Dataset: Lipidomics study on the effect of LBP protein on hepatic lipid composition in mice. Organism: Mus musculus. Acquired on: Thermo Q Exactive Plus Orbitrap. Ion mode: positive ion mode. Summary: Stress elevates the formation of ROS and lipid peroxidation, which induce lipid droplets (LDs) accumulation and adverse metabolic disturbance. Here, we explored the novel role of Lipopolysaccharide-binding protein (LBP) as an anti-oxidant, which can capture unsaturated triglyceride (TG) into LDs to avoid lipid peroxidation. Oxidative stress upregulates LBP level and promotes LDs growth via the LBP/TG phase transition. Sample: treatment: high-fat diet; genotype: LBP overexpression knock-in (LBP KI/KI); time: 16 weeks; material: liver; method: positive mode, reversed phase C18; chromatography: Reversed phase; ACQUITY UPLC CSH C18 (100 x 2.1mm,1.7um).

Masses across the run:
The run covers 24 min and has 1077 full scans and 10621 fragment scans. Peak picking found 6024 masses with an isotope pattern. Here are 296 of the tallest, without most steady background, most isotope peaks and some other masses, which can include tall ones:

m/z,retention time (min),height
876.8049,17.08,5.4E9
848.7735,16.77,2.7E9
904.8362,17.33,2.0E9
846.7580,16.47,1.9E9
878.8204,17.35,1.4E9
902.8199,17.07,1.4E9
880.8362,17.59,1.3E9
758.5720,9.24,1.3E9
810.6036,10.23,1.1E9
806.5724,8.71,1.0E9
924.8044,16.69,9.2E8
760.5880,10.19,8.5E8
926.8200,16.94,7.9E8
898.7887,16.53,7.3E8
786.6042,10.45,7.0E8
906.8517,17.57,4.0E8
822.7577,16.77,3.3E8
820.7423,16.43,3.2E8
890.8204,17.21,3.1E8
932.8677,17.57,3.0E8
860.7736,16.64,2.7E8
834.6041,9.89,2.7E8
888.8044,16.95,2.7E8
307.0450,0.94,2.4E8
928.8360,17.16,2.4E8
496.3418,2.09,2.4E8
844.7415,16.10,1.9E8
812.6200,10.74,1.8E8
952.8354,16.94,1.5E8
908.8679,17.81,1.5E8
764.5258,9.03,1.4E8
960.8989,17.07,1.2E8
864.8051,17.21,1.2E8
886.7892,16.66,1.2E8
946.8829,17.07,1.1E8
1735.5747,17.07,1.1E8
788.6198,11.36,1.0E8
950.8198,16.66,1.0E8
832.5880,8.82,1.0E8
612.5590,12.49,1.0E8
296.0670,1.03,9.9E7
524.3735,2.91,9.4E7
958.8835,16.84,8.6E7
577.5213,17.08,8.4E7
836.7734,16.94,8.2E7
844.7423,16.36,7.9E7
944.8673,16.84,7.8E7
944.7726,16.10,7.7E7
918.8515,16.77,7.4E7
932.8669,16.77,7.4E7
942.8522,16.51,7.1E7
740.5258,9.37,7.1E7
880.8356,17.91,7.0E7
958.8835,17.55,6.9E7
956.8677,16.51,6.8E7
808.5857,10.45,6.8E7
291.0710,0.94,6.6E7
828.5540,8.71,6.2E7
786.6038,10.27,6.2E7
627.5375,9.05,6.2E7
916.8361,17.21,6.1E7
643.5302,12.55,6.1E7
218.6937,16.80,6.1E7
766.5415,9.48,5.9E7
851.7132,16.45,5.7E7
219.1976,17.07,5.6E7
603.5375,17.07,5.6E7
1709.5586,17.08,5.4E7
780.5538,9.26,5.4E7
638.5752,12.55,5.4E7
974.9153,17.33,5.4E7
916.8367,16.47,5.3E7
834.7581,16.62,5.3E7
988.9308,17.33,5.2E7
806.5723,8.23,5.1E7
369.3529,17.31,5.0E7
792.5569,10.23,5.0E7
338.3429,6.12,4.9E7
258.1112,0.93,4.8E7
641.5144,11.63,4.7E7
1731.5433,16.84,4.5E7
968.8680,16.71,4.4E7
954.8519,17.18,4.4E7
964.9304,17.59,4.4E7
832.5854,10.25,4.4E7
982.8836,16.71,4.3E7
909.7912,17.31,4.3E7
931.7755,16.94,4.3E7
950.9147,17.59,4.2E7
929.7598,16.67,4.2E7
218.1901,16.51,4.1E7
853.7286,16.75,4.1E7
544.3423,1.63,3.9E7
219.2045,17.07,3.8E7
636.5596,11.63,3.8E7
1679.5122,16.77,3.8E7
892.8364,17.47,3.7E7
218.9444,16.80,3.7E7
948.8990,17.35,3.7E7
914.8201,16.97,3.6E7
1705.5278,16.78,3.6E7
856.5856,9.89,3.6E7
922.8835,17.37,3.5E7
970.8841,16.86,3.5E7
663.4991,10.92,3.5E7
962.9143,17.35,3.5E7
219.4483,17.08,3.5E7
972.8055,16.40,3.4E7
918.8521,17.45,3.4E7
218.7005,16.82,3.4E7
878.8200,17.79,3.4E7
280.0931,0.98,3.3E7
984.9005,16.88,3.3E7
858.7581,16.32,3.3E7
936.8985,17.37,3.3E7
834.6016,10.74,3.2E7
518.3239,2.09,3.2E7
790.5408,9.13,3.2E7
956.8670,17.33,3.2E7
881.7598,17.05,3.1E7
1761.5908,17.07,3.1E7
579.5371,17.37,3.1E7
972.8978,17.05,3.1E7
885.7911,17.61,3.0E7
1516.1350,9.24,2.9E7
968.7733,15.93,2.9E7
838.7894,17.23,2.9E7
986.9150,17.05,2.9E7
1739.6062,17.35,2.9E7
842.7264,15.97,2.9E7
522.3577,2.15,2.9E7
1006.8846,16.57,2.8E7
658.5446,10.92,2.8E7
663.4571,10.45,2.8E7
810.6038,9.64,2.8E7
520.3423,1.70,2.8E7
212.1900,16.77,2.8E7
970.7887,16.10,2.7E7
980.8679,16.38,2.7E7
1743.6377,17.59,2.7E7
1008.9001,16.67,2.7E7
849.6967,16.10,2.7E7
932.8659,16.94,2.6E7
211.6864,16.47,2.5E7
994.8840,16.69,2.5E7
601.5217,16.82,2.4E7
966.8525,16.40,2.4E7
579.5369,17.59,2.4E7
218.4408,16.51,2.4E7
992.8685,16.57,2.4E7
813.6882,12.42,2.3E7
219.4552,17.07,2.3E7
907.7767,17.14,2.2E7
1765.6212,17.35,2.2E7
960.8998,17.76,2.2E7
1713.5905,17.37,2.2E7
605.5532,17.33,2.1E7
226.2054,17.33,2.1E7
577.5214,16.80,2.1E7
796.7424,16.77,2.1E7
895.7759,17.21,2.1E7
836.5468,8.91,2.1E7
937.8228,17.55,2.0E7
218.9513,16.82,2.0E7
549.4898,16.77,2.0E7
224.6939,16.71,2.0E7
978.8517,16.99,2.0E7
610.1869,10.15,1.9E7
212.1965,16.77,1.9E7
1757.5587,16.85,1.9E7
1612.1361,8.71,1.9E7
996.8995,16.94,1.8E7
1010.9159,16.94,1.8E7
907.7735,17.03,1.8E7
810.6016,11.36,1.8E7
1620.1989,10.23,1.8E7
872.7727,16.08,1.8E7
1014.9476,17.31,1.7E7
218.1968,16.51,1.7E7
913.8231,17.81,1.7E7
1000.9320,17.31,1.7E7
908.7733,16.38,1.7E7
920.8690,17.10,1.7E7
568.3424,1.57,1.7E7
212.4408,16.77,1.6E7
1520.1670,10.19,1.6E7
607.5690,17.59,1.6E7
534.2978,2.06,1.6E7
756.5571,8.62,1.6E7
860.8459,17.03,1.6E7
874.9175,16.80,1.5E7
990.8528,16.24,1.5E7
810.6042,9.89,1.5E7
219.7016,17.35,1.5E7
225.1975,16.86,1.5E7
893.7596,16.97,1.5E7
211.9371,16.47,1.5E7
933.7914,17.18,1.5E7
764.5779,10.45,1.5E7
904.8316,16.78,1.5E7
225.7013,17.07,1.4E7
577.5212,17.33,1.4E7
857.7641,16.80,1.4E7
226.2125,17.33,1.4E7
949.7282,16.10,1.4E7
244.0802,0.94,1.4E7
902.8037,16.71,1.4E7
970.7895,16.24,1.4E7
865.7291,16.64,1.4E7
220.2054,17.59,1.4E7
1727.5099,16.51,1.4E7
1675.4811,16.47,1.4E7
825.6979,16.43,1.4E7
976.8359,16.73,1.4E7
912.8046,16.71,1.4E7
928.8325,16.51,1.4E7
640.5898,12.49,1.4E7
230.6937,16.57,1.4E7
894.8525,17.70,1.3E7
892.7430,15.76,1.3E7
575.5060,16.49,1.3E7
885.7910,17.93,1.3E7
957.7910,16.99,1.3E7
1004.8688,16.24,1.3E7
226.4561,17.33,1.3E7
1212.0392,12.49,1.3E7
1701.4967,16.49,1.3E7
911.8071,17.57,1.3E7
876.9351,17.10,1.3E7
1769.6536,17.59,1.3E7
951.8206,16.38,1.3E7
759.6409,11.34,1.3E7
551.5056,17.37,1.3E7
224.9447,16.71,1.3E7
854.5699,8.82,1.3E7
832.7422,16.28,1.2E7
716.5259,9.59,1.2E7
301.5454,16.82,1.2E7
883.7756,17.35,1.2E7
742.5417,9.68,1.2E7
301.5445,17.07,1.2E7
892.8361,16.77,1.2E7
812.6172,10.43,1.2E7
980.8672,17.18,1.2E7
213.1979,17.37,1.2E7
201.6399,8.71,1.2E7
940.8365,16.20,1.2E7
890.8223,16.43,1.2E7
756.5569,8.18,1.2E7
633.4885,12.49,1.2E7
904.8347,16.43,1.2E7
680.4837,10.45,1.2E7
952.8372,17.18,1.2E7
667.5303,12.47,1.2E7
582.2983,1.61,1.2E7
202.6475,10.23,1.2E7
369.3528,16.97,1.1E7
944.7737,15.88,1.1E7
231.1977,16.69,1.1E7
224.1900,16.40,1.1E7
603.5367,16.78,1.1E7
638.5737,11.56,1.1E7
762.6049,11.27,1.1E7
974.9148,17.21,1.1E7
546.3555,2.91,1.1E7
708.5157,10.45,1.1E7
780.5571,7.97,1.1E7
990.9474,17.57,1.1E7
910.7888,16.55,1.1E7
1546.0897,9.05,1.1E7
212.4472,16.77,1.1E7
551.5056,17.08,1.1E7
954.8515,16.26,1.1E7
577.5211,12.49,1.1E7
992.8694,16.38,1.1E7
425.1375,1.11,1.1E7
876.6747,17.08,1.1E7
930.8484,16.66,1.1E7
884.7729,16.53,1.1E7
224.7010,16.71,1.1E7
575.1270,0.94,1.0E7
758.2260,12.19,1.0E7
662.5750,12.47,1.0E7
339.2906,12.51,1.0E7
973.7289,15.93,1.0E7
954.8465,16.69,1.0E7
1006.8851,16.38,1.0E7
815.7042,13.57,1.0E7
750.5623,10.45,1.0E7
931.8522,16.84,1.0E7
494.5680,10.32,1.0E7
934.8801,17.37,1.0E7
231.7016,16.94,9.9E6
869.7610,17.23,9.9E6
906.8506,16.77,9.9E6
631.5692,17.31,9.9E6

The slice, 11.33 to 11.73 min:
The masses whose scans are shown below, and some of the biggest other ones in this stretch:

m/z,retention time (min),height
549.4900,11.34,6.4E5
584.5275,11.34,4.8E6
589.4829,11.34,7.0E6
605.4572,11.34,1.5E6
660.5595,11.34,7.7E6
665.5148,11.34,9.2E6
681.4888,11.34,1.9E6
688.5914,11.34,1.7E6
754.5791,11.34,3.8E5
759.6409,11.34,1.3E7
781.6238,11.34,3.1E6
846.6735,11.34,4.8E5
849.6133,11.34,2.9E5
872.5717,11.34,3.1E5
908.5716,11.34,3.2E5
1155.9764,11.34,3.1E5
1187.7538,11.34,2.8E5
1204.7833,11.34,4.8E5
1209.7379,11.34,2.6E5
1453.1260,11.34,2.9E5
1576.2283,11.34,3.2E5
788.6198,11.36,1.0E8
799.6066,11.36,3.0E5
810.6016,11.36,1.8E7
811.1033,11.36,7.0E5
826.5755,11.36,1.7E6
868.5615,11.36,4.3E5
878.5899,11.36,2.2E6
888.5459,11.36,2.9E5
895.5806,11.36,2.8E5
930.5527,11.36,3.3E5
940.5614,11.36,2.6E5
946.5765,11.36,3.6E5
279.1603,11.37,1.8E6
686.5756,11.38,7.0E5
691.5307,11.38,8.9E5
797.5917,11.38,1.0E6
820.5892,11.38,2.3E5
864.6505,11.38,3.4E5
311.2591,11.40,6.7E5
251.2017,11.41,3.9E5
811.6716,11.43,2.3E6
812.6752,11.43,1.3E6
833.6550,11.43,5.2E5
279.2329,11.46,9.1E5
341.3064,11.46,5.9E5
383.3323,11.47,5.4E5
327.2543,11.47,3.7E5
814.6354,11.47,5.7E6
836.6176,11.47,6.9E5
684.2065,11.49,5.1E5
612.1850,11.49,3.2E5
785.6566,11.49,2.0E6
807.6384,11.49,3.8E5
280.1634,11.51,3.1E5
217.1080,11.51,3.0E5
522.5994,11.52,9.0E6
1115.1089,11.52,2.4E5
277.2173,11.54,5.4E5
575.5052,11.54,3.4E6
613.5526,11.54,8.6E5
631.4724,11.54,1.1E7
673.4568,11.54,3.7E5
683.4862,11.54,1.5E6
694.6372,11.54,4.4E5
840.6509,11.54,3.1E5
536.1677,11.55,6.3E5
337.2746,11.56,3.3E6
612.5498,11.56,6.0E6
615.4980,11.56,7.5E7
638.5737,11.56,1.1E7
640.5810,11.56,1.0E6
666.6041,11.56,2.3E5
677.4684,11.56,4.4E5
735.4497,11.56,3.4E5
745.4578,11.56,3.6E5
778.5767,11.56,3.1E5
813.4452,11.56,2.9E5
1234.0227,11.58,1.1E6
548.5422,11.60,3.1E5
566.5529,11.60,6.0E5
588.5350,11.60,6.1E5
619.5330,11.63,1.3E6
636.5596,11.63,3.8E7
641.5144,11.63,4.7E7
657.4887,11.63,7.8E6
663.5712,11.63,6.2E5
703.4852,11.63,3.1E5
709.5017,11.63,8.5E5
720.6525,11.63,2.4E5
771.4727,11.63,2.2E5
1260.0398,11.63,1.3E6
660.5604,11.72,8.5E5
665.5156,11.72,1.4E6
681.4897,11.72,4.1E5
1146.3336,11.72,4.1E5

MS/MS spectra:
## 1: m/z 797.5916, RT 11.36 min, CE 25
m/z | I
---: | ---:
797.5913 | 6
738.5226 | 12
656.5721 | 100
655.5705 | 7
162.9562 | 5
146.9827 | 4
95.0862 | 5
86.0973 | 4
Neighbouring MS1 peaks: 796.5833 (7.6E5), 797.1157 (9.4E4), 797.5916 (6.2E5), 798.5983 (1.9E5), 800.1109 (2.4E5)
The ion is C45H83NO8P+. The selected precursor is its M+1 isotope peak. Estimated probability 0.94.

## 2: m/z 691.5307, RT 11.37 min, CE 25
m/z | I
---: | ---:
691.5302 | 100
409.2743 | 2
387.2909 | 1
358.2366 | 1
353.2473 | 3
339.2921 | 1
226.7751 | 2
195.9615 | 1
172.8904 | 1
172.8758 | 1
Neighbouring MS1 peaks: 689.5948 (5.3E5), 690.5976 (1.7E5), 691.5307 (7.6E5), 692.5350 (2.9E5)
Ion formula probably C43H72NaO5+. A better scan would help confirm this.

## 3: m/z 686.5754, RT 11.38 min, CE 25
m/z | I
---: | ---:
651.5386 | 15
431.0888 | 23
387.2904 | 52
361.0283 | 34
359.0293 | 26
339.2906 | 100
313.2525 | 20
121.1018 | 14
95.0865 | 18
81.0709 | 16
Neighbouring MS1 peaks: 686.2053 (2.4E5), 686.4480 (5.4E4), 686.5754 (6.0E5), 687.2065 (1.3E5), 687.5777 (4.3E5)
DG 18:1_22:5, C43H72O5, [M+NH4]+; diacylglycerol by its class-specific fragments.
Assigned peaks:
81.0709 C6H9+
95.0865 C7H11+
651.5386 C43H71O4+

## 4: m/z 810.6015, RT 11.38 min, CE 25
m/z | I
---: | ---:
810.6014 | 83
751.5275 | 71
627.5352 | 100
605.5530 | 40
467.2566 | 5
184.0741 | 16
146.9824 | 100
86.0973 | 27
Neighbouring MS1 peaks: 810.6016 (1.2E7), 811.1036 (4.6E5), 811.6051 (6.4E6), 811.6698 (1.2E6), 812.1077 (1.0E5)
Likely the lipid PC 36:1 (C44H86NO8P, [M+Na]+). This ion alone may not settle the call. Estimated probability 0.85.
Assigned peaks:
86.0973 C5H12N+
146.9824 C2H5NaO4P+
467.2566 C23H41NaO6P+
627.5352 C39H72NaO4+
810.6014 C44H86NNaO8P+ (precursor)

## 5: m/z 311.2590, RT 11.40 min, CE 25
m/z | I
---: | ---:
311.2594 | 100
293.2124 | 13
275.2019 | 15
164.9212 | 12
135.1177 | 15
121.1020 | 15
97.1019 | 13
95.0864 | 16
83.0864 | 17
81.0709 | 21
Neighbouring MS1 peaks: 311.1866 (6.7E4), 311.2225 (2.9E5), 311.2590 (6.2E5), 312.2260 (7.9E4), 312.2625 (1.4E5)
A weak lead: MG 16:1, C19H36O4, [M+H-H2O]+. Estimated probability 0.64.
Assigned peaks:
81.0709 C6H9+
83.0864 C6H11+
95.0864 C7H11+
97.1019 C7H13+
135.1177 C10H15+
311.2594 C19H35O3+ (precursor)

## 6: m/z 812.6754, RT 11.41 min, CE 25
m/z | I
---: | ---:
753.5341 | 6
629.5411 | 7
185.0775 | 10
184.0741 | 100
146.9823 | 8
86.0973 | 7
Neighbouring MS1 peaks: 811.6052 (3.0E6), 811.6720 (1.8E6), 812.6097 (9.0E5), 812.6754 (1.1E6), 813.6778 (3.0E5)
Likely the lipid SM 42:3;O2 (C47H91N2O6P, [M+H]+). The selected precursor is its M+1 isotope peak. Estimated probability 0.84.

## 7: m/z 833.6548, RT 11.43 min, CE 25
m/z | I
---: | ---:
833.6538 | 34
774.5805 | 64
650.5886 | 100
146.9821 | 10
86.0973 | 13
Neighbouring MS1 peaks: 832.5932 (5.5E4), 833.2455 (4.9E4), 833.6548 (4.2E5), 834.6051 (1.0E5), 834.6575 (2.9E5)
C47H91N2NaO6P+; most likely C47H91N2O6P as [M+Na]+. No structure assigned. Estimated probability 0.99. Class: Sphingolipids.
Assigned peaks:
86.0973 C5H12N+
833.6538 C47H91N2NaO6P+ (precursor)

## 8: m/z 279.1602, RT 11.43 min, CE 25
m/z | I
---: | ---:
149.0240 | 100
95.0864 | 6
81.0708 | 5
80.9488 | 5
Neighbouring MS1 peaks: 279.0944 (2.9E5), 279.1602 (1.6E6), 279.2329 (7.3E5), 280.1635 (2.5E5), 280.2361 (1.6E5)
C16H23O4+; most likely C16H22O4 as [M+H]+. No structure assigned. Estimated probability 0.95. Class: Benzene and substituted derivatives.
Assigned peaks:
81.0708 C6H9+
95.0864 C7H11+
149.0240 C8H5O3+

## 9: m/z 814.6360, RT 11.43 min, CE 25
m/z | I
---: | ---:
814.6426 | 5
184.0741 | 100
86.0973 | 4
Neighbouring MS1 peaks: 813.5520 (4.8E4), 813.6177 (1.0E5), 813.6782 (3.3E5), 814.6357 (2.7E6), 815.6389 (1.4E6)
C46H89NO8P+; most likely C46H88NO8P as [M+H]+. No structure assigned. Estimated probability 0.96. Class: Glycerophospholipids.
Assigned peaks:
86.0973 C5H12N+
184.0741 C5H15NO4P+
814.6426 C46H89NO8P+ (precursor)

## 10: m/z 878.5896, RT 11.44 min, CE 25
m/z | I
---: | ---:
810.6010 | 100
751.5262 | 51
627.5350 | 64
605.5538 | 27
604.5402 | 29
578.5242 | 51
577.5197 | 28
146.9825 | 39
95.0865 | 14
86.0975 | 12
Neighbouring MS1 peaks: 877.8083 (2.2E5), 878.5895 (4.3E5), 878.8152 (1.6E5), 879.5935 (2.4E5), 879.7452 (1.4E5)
Small ions: 95.0865 C7H11+, 86.0975 C5H12N+. No formula scored well. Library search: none.

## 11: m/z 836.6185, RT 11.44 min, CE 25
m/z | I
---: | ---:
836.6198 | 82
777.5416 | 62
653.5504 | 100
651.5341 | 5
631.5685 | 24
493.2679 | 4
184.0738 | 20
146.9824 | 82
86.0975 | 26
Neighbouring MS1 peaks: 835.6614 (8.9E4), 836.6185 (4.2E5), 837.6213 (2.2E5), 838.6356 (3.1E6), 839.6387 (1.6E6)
Appears at about the same time as scan 9, and together they fit one molecule, C46H88NO8P, as [M+H]+ there and [M+Na]+ here. So this ion is probably C46H88NNaO8P+.

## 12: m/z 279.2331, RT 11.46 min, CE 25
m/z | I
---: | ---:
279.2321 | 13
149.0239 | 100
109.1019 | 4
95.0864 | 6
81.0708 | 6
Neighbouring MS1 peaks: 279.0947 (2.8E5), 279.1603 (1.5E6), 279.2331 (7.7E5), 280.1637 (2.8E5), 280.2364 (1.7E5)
The ion is C18H31O2+. Some main peaks are unassigned, so the spectrum may be mixed. The spectrum may be mixed.

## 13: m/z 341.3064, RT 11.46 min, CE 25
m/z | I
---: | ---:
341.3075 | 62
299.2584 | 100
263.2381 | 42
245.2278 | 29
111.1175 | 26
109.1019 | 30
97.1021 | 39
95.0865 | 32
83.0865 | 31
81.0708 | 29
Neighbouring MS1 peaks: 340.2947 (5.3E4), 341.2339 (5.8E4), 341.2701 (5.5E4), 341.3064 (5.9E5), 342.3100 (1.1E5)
C21H41O3+; most likely C21H40O3 as [M+H]+. No structure assigned. Estimated probability 0.84.
Assigned peaks:
81.0708 C6H9+
83.0865 C6H11+
95.0865 C7H11+
97.1021 C7H13+
109.1019 C8H13+
111.1175 C8H15+
245.2278 C18H29+
341.3075 C21H41O3+ (precursor)

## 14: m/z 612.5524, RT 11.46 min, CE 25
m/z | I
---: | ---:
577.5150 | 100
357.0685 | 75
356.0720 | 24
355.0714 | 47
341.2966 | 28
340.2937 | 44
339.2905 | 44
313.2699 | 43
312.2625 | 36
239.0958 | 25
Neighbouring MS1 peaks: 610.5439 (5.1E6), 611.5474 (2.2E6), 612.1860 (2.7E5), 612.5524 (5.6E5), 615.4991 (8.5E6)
No formula scored well. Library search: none.

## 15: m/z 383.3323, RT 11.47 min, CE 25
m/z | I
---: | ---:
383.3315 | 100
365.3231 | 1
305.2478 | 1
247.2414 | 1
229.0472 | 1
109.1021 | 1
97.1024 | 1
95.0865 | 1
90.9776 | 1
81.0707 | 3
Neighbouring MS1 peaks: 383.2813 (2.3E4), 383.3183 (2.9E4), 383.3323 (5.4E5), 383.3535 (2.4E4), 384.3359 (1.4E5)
Losses from the precursor: H2O to 365.3231. Small ions: 109.1021 C8H13+, 97.1024 C7H13+, 95.0865 C7H11+, 81.0707 C6H9+. No formula scored well. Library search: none.

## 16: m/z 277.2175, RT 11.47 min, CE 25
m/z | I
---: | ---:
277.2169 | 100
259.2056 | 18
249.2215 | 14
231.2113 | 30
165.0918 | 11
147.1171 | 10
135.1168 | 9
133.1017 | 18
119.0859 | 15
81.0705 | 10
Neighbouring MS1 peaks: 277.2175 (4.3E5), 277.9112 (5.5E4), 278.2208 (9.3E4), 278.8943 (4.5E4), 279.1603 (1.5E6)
Small ions: 133.1017 C10H13+, 119.0859 C9H11+, 81.0705 C6H9+. No formula scored well. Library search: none.

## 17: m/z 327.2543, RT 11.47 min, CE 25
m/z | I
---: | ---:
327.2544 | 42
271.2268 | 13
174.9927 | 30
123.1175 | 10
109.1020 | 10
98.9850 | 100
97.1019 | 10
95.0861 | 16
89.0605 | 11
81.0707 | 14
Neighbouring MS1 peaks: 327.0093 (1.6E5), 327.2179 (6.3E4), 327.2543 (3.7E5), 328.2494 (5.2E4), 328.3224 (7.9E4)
The ion is C19H35O4+. A better scan would help confirm this.

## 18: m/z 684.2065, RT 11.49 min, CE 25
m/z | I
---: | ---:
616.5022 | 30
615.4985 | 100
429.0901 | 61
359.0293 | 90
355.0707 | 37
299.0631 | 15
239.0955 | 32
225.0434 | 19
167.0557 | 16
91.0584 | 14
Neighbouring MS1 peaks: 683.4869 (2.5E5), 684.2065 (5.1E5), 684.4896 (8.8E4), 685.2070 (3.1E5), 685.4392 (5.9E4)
Likely siloxane background ion. Estimated probability 0.95.

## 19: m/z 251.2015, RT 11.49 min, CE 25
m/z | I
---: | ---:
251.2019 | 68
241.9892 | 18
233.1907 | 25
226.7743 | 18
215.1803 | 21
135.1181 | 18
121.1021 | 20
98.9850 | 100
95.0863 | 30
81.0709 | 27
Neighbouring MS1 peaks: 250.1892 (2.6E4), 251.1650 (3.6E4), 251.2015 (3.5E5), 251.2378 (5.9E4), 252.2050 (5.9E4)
The ion is C16H27O2+. Estimated probability 1.00.
Assigned peaks:
81.0709 C6H9+
95.0863 C7H11+
135.1181 C10H15+
215.1803 C16H23+
251.2019 C16H27O2+ (precursor)

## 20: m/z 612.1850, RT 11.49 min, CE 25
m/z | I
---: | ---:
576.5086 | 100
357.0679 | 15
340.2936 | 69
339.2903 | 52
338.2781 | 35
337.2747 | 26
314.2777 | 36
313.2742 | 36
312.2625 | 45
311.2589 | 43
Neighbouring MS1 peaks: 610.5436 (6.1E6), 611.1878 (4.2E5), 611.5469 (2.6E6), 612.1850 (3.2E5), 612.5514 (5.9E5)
No formula scored well. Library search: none. The spectrum may be mixed.

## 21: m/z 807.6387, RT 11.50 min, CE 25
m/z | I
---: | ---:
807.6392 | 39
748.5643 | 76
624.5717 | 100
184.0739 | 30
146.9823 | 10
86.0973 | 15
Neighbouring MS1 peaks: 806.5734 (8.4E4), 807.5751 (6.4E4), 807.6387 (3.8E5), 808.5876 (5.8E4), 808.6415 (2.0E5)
The ion is C45H89N2NaO6P+.

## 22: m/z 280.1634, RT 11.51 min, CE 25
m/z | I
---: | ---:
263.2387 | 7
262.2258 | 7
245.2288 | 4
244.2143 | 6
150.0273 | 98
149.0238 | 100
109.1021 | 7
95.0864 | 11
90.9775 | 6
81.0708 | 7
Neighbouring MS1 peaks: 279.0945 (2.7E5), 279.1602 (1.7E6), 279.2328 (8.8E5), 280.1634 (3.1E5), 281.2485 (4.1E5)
Tentatively 1-O-butyl 2-O-tert-butyl benzene-1,2-dicarboxylate, CCCCOC(=O)c1ccccc1C(=O)OC(C)(C)C or a related isomer (C16H22O4, [M+H]+). The selected precursor is its M+1 isotope peak. Estimated probability 0.50.

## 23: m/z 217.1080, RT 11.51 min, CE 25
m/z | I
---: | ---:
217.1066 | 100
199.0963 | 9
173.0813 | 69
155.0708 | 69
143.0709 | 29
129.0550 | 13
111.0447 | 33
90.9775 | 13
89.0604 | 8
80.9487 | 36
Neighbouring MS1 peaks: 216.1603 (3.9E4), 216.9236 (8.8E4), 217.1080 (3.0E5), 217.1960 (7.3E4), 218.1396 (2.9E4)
Small ions: 111.0447 C6H7O2+, 89.0604 C4H9O2+. No formula scored well. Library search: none.

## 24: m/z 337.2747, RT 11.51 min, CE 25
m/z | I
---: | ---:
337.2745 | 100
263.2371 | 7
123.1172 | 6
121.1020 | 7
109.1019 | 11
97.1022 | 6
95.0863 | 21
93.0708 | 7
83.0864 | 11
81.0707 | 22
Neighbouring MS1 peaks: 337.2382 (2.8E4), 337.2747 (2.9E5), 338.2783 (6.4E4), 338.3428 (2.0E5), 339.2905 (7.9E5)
C21H37O3+; most likely C21H38O4 as [M+H-H2O]+. No structure assigned. Estimated probability 0.88.
Assigned peaks:
81.0707 C6H9+
83.0864 C6H11+
93.0708 C7H9+
95.0863 C7H11+
97.1022 C7H13+
109.1019 C8H13+
123.1172 C9H15+
337.2745 C21H37O3+ (precursor)

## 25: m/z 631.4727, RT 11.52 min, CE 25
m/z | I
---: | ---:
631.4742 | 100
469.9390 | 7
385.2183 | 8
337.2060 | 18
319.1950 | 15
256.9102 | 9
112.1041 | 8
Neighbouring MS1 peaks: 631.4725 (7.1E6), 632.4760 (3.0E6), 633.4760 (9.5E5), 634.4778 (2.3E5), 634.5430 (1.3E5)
The ion is C37H68KO5+. This ion alone may not settle the call.

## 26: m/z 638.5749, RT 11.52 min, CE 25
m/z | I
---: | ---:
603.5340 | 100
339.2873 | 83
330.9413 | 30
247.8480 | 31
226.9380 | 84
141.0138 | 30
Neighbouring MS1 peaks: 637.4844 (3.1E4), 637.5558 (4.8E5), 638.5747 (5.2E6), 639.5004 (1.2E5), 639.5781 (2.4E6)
Ion formula probably C39H76NO5+.

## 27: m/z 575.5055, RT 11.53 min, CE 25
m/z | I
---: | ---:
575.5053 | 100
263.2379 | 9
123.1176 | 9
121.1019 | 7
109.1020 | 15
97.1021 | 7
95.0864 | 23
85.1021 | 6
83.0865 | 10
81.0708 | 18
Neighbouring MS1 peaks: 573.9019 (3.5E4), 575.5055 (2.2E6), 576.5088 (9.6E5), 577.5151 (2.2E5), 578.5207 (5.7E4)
C37H67O4+; most likely C37H68O5 as [M+H-H2O]+. No structure assigned. Estimated probability 0.91. Class: Glycerolipids.
Assigned peaks:
81.0708 C6H9+
83.0865 C6H11+
85.1021 C6H13+
95.0864 C7H11+
97.1021 C7H13+
109.1020 C8H13+
123.1176 C9H15+
575.5053 C37H67O4+ (precursor)

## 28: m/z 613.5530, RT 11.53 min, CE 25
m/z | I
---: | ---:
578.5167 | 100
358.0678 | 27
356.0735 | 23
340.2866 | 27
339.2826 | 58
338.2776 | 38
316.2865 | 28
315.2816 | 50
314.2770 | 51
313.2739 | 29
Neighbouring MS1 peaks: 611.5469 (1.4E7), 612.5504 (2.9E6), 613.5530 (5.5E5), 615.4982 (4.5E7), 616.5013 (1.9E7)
Losses from the precursor: H2O + NH3 to 578.5167. No formula scored well. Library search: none.

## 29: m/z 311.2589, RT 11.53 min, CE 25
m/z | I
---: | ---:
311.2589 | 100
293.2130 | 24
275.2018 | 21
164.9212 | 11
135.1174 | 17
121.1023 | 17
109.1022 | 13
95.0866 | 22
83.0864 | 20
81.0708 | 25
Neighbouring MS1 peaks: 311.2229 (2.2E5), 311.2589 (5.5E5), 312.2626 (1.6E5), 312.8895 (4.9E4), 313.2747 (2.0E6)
A weak lead: MG 16:1, C19H36O4, [M+H-H2O]+. Estimated probability 0.64.
Assigned peaks:
81.0708 C6H9+
83.0864 C6H11+
95.0866 C7H11+
109.1022 C8H13+
135.1174 C10H15+
311.2589 C19H35O3+ (precursor)

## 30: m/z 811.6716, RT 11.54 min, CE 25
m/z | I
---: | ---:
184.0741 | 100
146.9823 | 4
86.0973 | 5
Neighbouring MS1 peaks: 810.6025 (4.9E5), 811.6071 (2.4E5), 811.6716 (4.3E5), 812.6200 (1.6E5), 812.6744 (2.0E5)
Comes out with scan 7, and together they fit one molecule, C47H91N2O6P, as [M+Na]+ there and [M+H]+ here. Lipid SM 42:3;O2 (C47H91N2O6P, [M+H]+); chains and positions are not fixed. Estimated probability 0.99.
Assigned peaks:
86.0973 C5H12N+
184.0741 C5H15NO4P+

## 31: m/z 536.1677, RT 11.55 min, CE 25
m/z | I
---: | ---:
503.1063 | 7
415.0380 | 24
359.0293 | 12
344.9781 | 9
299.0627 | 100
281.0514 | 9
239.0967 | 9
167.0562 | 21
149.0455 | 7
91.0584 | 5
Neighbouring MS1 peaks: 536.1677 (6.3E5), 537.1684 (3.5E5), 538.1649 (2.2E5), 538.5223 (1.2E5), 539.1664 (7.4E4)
Likely siloxane background ion. Estimated probability 0.95.

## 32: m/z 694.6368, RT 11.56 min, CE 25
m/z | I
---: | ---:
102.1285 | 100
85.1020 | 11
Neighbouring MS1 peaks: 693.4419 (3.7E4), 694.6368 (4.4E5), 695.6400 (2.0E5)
Ion formula probably C43H84NO5+. Estimated probability 0.71.
Assigned peaks:
85.1020 C6H13+
102.1285 C6H16N+

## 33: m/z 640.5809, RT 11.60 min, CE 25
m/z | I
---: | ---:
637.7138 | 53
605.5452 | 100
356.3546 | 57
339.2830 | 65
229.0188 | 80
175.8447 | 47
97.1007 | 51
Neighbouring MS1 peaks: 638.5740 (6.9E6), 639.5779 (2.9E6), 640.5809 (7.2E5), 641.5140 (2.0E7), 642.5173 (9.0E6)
Ion formula probably C39H76NO5+. The selected precursor is its M+2 isotope peak.

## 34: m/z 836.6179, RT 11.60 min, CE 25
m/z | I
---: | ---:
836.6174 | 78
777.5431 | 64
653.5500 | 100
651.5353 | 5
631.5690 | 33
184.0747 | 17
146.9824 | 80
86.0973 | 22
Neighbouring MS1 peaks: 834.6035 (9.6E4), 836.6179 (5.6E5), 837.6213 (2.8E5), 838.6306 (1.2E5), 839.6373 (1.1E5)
Elutes with scan 9, and together they fit one molecule, C46H88NO8P, as [M+H]+ there and [M+Na]+ here. Likely the lipid PC 38:2 (C46H88NO8P, [M+Na]+). This ion alone may not settle the call. Estimated probability 0.78.
Assigned peaks:
86.0973 C5H12N+
146.9824 C2H5NaO4P+
836.6174 C46H88NNaO8P+ (precursor)

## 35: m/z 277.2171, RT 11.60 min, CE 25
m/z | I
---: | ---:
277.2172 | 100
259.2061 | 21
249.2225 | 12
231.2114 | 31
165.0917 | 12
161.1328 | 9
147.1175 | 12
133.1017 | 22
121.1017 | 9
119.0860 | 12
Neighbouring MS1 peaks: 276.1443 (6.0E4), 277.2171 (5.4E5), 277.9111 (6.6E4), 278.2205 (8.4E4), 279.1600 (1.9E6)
The ion is C18H29O2+. Estimated probability 1.00.
Assigned peaks:
119.0860 C9H11+
133.1017 C10H13+
147.1175 C11H15+
165.0917 C10H13O2+
249.2225 C17H29O+
277.2172 C18H29O2+ (precursor)

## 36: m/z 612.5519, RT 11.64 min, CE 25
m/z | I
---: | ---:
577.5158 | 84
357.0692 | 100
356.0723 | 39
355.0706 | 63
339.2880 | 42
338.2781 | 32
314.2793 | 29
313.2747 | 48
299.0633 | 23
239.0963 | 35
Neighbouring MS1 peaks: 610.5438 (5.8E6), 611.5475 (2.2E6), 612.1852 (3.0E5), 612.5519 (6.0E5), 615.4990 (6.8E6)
Losses from the precursor: H2O + NH3 to 577.5158. No formula scored well. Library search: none.

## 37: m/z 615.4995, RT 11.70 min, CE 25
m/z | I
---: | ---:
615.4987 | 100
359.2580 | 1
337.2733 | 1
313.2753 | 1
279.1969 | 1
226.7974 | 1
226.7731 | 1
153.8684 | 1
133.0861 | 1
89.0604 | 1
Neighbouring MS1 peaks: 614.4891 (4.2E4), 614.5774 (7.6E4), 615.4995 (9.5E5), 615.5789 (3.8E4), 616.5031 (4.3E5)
Ion formula probably C37H68NaO5+.
Assigned peaks:
279.1969 C17H27O3+
313.2753 C19H37O3+
337.2733 C19H38NaO3+
359.2580 C21H36NaO3+
615.4987 C37H68NaO5+ (precursor)

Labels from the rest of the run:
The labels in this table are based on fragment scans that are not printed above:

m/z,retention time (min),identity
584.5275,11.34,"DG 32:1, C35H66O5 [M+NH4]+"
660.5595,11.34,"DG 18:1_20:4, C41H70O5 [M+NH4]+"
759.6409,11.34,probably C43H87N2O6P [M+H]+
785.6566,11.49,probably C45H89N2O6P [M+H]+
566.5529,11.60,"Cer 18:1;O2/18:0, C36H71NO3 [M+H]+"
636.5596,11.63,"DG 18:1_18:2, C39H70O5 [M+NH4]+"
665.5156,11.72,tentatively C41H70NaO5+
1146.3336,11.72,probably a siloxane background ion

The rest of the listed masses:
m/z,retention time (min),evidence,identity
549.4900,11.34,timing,probably [M+H-H2O]+ of the molecule that gives 584.5275 (DG 32:1)
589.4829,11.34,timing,probably [M+Na]+ of the molecule that gives 584.5275 (DG 32:1)
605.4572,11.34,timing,probably [M+K]+ of the molecule that gives 584.5275 (DG 32:1)
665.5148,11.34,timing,probably [M+Na]+ of the molecule that gives 660.5595 (DG 18:1_20:4)
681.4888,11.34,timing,probably [M+K]+ of the molecule that gives 660.5595 (DG 18:1_20:4)
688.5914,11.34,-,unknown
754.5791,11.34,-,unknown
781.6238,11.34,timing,probably [M+Na]+ of the molecule that gives 759.6409 (C43H87N2O6P)
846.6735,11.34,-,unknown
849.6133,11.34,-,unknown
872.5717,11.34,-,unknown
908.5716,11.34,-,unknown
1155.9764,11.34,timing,probably [2M+Na]+ of the molecule that gives 584.5275 (DG 32:1)
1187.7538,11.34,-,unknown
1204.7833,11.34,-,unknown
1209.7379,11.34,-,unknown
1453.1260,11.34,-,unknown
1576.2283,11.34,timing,probably [2M+H]+ of the molecule that gives 810.6016 (likely PC 36:1)
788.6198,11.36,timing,probably [M+H]+ of the molecule that gives 810.6016 (likely PC 36:1)
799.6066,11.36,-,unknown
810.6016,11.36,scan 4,"likely PC 36:1, C44H86NO8P [M+Na]+"
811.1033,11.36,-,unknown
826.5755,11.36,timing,probably [M+K]+ of the molecule that gives 810.6016 (likely PC 36:1)
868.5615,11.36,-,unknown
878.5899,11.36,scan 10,unknown
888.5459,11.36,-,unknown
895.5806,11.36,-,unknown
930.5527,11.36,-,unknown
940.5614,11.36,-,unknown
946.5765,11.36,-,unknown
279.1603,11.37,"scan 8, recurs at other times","probably C16H22O4 [M+H]+ (perhaps background, or a peak's tail)"
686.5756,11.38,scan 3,"DG 18:1_22:5, C43H72O5 [M+NH4]+"
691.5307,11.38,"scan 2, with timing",probably [M+Na]+ of the molecule that gives 686.5756 (DG 18:1_22:5)
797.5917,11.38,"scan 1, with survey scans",probably an isotope peak of 796.5872
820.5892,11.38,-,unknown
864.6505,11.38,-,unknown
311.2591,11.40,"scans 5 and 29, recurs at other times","tentatively MG 16:1, C19H36O4 [M+H-H2O]+ (perhaps background, or a peak's tail)"
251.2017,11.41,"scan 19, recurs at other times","C16H27O2+ (perhaps background, or a peak's tail)"
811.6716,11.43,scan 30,"SM 42:3;O2, C47H91N2O6P [M+H]+"
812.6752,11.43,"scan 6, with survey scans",probably an isotope peak of 811.6716
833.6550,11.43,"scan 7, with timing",probably [M+Na]+ of the molecule that gives 811.6716 (SM 42:3;O2)
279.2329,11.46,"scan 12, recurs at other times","probably C18H31O2+ (the spectrum may be mixed) (perhaps background, or a peak's tail)"
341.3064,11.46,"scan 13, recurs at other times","probably C21H40O3 [M+H]+ (perhaps background, or a peak's tail)"
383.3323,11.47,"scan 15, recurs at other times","unknown (perhaps background, or a peak's tail)"
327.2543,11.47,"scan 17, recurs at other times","probably C19H35O4+ (perhaps background, or a peak's tail)"
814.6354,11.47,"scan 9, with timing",probably [M+H]+ of the molecule that gives 836.6176 (likely PC 38:2)
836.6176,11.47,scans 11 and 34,"likely PC 38:2, C46H88NO8P [M+Na]+"
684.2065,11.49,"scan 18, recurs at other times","probably a siloxane background ion (perhaps background, or a peak's tail)"
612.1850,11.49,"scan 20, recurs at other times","unknown (perhaps background, or a peak's tail)"
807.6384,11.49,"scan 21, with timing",probably [M+Na]+ of the molecule that gives 785.6566 (C45H89N2O6P)
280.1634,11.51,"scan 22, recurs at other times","perhaps an isotope peak of C16H23O4+ (perhaps background, or a peak's tail)"
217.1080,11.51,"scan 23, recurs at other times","unknown (perhaps background, or a peak's tail)"
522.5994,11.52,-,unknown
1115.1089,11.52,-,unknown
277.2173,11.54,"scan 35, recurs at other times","C18H29O2+ (perhaps background, or a peak's tail)"
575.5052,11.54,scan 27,probably C37H68O5 [M+H-H2O]+
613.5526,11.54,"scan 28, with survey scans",probably an isotope peak of 610.5433
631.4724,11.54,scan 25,probably C37H68KO5+
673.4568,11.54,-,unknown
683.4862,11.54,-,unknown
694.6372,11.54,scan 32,tentatively C43H84NO5+
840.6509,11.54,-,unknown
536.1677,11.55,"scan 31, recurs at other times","probably a siloxane background ion (perhaps background, or a peak's tail)"
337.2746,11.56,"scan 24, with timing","C21H37O3+, probably an in-source fragment of the molecule that gives 615.4980 (tentatively C37H68NaO5+)"
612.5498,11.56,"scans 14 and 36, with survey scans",probably an isotope peak of 610.5433
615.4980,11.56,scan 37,tentatively C37H68NaO5+
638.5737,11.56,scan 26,tentatively C39H76NO5+
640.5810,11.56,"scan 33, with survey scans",probably an isotope peak of 638.5737
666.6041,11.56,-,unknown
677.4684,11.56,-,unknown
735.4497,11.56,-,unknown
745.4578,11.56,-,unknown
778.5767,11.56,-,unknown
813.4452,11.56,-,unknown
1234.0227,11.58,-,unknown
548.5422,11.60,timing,probably [M+H-H2O]+ of the molecule that gives 566.5529 (Cer 18:1;O2/18:0)
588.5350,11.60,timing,probably [M+Na]+ of the molecule that gives 566.5529 (Cer 18:1;O2/18:0)
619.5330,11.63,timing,probably [M+H]+ of the molecule that gives 636.5596 (DG 18:1_18:2)
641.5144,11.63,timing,probably [M+Na]+ of the molecule that gives 636.5596 (DG 18:1_18:2)
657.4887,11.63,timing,probably [M+K]+ of the molecule that gives 636.5596 (DG 18:1_18:2)
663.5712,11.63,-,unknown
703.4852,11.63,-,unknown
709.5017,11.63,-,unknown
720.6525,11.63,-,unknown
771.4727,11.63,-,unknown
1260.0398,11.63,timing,probably [2M+Na]+ of the molecule that gives 636.5596 (DG 18:1_18:2)
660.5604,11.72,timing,probably [M+NH4]+ of the molecule that gives 665.5156 (tentatively C41H70O5)
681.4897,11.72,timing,probably [M+K]+ of the molecule that gives 665.5156 (tentatively C41H70O5)

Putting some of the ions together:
- At 11.34 min, 3 masses probably come from one molecule, DG 18:1_20:4 (C41H70O5): 660.5595 [M+NH4]+, 665.5148 [M+Na]+ and 681.4888 [M+K]+.
- At 11.34 min, 5 masses probably come from one molecule, DG 32:1 (C35H66O5): 584.5275 [M+NH4]+, 589.4829 [M+Na]+, 605.4572 [M+K]+, 549.4900 [M+H-H2O]+ and 1155.9764 [2M+Na]+.
- At 11.34 min, 2 masses probably come from one molecule, C43H87N2O6P: 759.6409 [M+H]+ and 781.6238 [M+Na]+.
- At 11.36 min, 4 masses probably come from one molecule, likely PC 36:1 (C44H86NO8P): 810.6016 [M+Na]+, 788.6198 [M+H]+, 826.5755 [M+K]+ and 1576.2283 [2M+H]+.
- At 11.38 min, 2 masses probably come from one molecule, DG 18:1_22:5 (C43H72O5): 686.5756 [M+NH4]+ and 691.5307 [M+Na]+.
- At 11.43 min, 2 masses probably come from one molecule, SM 42:3;O2 (C47H91N2O6P): 811.6716 [M+H]+ and 833.6550 [M+Na]+.
- At 11.47 min, 2 masses probably come from one molecule, likely PC 38:2 (C46H88NO8P): 836.6176 [M+Na]+ and 814.6354 [M+H]+.
- At 11.49 min, 2 masses probably come from one molecule, C45H89N2O6P: 785.6566 [M+H]+ and 807.6384 [M+Na]+.
- At 11.60 min, 3 masses probably come from one molecule, Cer 18:1;O2/18:0 (C36H71NO3): 566.5529 [M+H]+, 588.5350 [M+Na]+ and 548.5422 [M+H-H2O]+.
- At 11.63 min, 5 masses probably come from one molecule, DG 18:1_18:2 (C39H70O5): 636.5596 [M+NH4]+, 619.5330 [M+H]+, 641.5144 [M+Na]+, 657.4887 [M+K]+ and 1260.0398 [2M+Na]+.
- At 11.72 min, 3 masses probably come from one molecule, C41H70O5: 665.5156 [M+Na]+, 660.5604 [M+NH4]+ and 681.4897 [M+K]+.